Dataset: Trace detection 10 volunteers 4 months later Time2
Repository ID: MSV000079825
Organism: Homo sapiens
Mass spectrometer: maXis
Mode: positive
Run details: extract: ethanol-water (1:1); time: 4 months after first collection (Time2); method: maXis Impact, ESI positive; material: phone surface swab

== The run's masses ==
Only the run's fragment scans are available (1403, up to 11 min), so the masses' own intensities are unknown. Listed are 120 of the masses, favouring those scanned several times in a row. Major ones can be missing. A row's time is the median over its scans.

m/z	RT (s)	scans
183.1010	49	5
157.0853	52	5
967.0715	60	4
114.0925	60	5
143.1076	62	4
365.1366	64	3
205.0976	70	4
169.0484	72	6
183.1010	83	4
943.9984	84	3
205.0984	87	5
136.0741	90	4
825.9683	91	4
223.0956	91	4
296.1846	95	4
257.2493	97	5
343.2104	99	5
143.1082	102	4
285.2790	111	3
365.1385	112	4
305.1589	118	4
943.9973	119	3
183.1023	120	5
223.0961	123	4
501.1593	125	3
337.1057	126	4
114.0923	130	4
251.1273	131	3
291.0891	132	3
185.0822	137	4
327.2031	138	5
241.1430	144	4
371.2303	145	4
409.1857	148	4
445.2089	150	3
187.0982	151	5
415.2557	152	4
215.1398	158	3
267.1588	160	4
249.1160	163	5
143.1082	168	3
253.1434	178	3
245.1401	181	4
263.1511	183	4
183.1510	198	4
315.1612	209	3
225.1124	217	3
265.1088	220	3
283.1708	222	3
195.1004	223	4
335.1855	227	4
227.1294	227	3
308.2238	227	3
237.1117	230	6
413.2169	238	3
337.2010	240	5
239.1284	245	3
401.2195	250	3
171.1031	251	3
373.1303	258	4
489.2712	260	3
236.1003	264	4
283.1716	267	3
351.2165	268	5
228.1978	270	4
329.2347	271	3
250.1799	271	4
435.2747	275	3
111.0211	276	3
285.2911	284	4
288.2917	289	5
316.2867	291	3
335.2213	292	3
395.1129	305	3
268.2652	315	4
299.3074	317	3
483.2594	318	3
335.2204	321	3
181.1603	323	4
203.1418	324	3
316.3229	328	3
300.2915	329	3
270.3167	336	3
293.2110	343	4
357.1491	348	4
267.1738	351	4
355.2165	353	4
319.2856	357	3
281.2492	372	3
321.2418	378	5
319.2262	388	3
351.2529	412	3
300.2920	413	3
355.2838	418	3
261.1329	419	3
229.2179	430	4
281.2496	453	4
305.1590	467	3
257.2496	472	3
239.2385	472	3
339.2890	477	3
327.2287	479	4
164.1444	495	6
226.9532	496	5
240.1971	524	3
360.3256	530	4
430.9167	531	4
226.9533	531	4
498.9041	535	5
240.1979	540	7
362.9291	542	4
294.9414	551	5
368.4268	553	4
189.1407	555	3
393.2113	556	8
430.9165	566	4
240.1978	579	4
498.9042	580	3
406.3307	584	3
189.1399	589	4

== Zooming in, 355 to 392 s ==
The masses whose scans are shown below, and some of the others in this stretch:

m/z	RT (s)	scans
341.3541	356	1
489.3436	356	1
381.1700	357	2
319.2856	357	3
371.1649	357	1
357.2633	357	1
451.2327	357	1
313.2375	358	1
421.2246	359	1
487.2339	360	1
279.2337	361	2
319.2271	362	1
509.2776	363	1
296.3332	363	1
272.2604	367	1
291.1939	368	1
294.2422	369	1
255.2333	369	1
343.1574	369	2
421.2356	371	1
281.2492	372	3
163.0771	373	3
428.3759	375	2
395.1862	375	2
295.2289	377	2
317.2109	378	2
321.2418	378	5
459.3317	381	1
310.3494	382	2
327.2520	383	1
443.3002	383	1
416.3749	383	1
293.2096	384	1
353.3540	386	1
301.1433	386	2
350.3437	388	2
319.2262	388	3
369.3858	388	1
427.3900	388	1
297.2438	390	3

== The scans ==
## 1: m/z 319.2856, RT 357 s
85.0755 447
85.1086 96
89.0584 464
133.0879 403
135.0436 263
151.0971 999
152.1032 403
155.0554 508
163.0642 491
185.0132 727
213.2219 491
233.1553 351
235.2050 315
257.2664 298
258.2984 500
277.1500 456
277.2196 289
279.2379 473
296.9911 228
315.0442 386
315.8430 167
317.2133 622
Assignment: Best ion formula, uncertain: C18H39O4+. This scan alone may not settle the call.

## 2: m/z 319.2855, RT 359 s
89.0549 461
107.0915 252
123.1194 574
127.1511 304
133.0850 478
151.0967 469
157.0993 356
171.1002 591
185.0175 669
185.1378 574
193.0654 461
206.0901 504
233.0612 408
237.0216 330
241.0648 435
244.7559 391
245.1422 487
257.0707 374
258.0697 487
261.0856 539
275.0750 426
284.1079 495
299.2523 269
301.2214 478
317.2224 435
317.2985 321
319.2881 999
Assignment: Best ion formula, uncertain: C18H39O4+. This scan alone may not settle the call. Much of the strong signal is not assigned to this ion.

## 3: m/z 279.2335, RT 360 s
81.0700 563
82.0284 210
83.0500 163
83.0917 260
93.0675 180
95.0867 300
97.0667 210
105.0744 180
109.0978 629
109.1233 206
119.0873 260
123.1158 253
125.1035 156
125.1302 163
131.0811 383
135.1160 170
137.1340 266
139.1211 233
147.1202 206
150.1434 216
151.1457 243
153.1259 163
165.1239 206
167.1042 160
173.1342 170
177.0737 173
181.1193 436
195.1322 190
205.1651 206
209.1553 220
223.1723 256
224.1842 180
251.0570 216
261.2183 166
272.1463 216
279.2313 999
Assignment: Best ion formula, uncertain: C18H31O2+. Much of the strong signal is not assigned to this ion.

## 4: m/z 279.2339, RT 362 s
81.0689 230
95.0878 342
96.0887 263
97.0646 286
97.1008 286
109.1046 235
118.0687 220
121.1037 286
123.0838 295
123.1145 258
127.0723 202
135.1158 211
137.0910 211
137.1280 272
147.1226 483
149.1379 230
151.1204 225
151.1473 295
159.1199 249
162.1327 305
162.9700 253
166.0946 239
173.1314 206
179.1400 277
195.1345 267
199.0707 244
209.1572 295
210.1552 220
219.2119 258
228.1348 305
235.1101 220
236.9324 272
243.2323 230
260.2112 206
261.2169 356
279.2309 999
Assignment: Best ion formula, uncertain: C18H31O2+. Much of the strong signal is not assigned to this ion.

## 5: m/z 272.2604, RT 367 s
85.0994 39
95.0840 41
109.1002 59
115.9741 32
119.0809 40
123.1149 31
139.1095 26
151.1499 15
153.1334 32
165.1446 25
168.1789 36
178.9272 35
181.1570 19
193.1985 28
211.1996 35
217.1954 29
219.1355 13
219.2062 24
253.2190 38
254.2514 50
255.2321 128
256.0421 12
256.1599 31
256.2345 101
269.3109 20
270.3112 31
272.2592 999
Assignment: Best ion formula, uncertain: C16H34NO2+.

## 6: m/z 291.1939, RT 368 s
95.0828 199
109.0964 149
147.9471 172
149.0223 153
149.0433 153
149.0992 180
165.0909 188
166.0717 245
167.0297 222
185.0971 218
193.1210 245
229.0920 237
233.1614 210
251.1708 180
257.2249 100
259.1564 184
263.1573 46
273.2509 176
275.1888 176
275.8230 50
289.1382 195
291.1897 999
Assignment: The ion is C16H28NaO3+. Another ion of the same compound would help confirm this. Much of the strong signal is not assigned to this ion.

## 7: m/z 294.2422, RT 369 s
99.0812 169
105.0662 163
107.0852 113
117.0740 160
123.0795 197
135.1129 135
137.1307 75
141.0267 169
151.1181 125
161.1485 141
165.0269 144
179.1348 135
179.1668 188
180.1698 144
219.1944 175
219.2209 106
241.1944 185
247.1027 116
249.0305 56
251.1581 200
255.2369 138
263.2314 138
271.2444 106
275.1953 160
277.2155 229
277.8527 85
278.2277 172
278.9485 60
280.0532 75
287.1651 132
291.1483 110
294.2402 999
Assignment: Best ion formula, uncertain: C18H32NO2+.

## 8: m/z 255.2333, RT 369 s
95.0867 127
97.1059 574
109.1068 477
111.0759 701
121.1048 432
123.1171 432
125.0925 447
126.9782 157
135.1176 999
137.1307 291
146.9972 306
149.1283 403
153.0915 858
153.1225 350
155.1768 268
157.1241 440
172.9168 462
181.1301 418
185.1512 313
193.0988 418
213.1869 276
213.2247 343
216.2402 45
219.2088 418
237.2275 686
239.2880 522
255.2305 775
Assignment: Best ion formula, uncertain: C16H31O2+. Much of the strong signal is not assigned to this ion.

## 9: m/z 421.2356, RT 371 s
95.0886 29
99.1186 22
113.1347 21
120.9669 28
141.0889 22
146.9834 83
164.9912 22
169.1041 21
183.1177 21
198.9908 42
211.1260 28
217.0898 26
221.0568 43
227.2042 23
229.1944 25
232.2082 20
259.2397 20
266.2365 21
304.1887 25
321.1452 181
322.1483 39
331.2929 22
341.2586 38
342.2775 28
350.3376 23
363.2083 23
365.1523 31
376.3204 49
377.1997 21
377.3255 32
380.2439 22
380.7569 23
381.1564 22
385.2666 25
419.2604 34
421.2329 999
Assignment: Tentatively Tri(butoxyethyl)phosphate, CCCCOCCOP(=O)(OCCOCCCC)OCCOCCCC (C18H39O7P, [M+Na]+).

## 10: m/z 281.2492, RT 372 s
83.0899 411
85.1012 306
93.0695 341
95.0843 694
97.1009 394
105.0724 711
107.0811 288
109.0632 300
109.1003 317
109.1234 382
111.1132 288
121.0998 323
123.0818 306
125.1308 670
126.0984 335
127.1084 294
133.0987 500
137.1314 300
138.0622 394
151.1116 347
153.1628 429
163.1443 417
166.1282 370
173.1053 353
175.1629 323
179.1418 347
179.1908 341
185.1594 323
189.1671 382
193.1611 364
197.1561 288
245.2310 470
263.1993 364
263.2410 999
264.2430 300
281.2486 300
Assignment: The ion is C18H33O2+. Much of the strong signal is not assigned to this ion.

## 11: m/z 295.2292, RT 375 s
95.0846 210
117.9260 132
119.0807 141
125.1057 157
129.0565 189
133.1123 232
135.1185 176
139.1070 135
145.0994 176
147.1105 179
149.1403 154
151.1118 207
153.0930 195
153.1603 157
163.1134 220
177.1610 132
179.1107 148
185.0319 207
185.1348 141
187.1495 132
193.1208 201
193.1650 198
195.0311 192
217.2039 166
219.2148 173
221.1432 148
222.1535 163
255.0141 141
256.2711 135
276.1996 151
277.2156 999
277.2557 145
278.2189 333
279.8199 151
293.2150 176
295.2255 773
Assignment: Best ion formula, uncertain: C18H31O3+. Much of the strong signal is not assigned to this ion.

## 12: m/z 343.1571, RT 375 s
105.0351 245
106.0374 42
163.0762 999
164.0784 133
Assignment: Tentatively Di(propylene glycol) dibenzoate, CC(COCC(C)OC(=O)c1ccccc1)OC(=O)c1ccccc1 (C20H22O5, [M+H]+). Confidence 0.61.
Assigned peaks:
- 163.0762 C10H11O2+
- 105.0351 C7H5O+
Structure candidates for C20H22O5 [M+H]+, most likely first:
- Di(propylene glycol) dibenzoate, CC(COCC(C)OC(=O)c1ccccc1)OC(=O)c1ccccc1: 0.61
- 2-(2-benzoyloxypropoxy)propyl benzoate, CC(COC(=O)c1ccccc1)OCC(C)OC(=O)c1ccccc1: 0.11
- 3-(3-benzoyloxypropoxy)propyl benzoate, O=C(OCCCOCCCOC(=O)c1ccccc1)c1ccccc1: 0.10
- 2-(1-benzoyloxypropan-2-yloxy)propyl benzoate, CC(COC(=O)c1ccccc1)OC(C)COC(=O)c1ccccc1: 0.09
- other: 0.09

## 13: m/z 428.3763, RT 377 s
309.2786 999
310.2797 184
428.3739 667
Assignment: Tentatively CCCCCCCCC=CCCCCCCCC(=O)OCC[N+](C)(CCO)CCO or a related isomer (C25H50NO4, [M]+). Confidence 0.55.
Assigned peaks:
- 428.3739 precursor
- 309.2786 C20H37O2+

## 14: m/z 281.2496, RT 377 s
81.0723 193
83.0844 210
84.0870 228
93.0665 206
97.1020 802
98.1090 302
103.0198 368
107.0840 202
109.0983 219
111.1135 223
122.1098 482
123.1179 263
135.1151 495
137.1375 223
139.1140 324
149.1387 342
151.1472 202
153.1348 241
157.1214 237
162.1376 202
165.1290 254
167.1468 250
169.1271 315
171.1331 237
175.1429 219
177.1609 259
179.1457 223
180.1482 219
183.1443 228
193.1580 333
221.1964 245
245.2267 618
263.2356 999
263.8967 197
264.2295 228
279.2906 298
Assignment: The ion is C18H33O2+. Much of the strong signal is not assigned to this ion.

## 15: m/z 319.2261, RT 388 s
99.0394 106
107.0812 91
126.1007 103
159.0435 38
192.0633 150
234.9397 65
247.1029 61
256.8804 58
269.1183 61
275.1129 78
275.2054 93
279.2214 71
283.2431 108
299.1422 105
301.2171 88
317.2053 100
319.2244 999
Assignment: Best ion formula, uncertain: C18H32NaO3+. Another ion of the same compound would help confirm this.

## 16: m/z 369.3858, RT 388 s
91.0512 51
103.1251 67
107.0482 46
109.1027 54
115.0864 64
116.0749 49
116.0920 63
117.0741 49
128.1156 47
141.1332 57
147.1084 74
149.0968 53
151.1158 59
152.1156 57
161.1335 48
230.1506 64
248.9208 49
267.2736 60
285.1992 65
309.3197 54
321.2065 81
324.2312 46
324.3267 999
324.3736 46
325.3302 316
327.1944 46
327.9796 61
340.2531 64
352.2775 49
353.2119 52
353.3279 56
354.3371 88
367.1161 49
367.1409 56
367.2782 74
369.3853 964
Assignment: Likely Stearamidopropyl dimethylamine, CCCCCCCCCCCCCCCCCC(=O)NCCCN(C)C or a close isomer (C23H48N2O, [M+H]+). This scan alone may not settle the call. Confidence 0.74.
Assigned peaks:
- 369.3853 precursor
- 324.3267 C21H42NO+
- 161.1335 C12H17+
- 115.0864 C5H11N2O+
- 109.1027 C8H13+

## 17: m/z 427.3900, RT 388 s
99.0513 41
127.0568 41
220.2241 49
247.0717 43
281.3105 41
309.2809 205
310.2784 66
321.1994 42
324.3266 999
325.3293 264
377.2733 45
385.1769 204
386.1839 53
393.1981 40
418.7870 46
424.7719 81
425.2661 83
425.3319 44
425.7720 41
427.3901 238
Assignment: Best ion formula, uncertain: C25H51N2O3+. Confidence 0.57.
Assigned peaks:
- 427.3901 precursor
- 324.3266 C21H42NO+
- 309.2809 C20H37O2+
Structure candidates for C25H50N2O3 [M+H]+, most likely first:
- carboxymethyl-dimethyl-[3-(octadecanoylamino)propyl]azanium, CCCCCCCCCCCCCCCCCC(=O)NCCC[N+](C)(C)CC(=O)[O-]: 0.38
- CC(C)CCCCCCCCCCCCCCC(=O)NCCC[N+](C)(C)CC(=O)[O-]: 0.04
- other: 0.58

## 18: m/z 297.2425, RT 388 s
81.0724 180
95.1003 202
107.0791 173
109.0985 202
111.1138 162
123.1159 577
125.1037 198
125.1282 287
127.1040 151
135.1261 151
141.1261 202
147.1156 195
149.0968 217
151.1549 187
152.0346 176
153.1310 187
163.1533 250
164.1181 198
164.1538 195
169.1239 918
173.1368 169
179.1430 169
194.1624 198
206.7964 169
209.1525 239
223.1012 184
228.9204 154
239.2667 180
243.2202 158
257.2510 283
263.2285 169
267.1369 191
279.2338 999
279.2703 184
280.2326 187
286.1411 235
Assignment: The ion is C18H33O3+. Much of the strong signal is not assigned to this ion.

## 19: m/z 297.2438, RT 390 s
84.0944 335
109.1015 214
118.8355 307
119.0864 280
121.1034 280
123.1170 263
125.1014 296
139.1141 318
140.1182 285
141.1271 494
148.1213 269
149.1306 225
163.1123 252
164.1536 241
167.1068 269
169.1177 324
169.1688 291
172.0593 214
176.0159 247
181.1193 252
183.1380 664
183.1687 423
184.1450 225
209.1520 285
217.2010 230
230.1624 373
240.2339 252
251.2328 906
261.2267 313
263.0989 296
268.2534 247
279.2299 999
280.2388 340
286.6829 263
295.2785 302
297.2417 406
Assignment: Best ion formula, uncertain: C18H33O3+. Much of the strong signal is not assigned to this ion.

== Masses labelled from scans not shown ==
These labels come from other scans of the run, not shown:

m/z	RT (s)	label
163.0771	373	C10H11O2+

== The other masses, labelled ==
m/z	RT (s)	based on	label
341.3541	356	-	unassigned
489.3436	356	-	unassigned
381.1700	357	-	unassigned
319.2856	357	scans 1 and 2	tentatively C18H39O4+
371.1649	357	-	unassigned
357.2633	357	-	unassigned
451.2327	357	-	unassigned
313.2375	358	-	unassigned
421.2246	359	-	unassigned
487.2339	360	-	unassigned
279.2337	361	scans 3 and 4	tentatively C18H31O2+ (the spectrum may be mixed)
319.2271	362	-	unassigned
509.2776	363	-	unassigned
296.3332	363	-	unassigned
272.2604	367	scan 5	tentatively C16H34NO2+
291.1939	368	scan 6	probably C16H28NaO3+ (the spectrum may be mixed)
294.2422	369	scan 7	tentatively C18H32NO2+
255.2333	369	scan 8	tentatively C16H31O2+ (the spectrum may be mixed)
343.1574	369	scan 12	tentatively Di(propylene glycol) dibenzoate, C20H22O5 [M+H]+, usually a lab contaminant
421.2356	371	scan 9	tentatively Tri(butoxyethyl)phosphate, C18H39O7P [M+Na]+, usually a lab contaminant
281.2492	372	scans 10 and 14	probably C18H33O2+ (the spectrum may be mixed)
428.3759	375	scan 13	tentatively CCCCCCCCC=CCCCCCCCC(=O)OCC[N+](C)(CCO)CCO or an isomer, C25H50NO4 [M]+, usually a lab contaminant
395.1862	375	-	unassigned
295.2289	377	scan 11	tentatively C18H31O3+ (the spectrum may be mixed)
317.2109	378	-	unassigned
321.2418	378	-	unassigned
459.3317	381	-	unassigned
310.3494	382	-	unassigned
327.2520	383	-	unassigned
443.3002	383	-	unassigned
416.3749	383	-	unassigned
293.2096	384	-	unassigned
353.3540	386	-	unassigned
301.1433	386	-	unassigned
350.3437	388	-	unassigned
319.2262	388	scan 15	tentatively C18H32NaO3+
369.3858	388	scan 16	likely Stearamidopropyl dimethylamine or an isomer, C23H48N2O [M+H]+, usually a lab contaminant
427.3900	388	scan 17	tentatively C25H51N2O3+
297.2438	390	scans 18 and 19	probably C18H33O3+ (the spectrum may be mixed)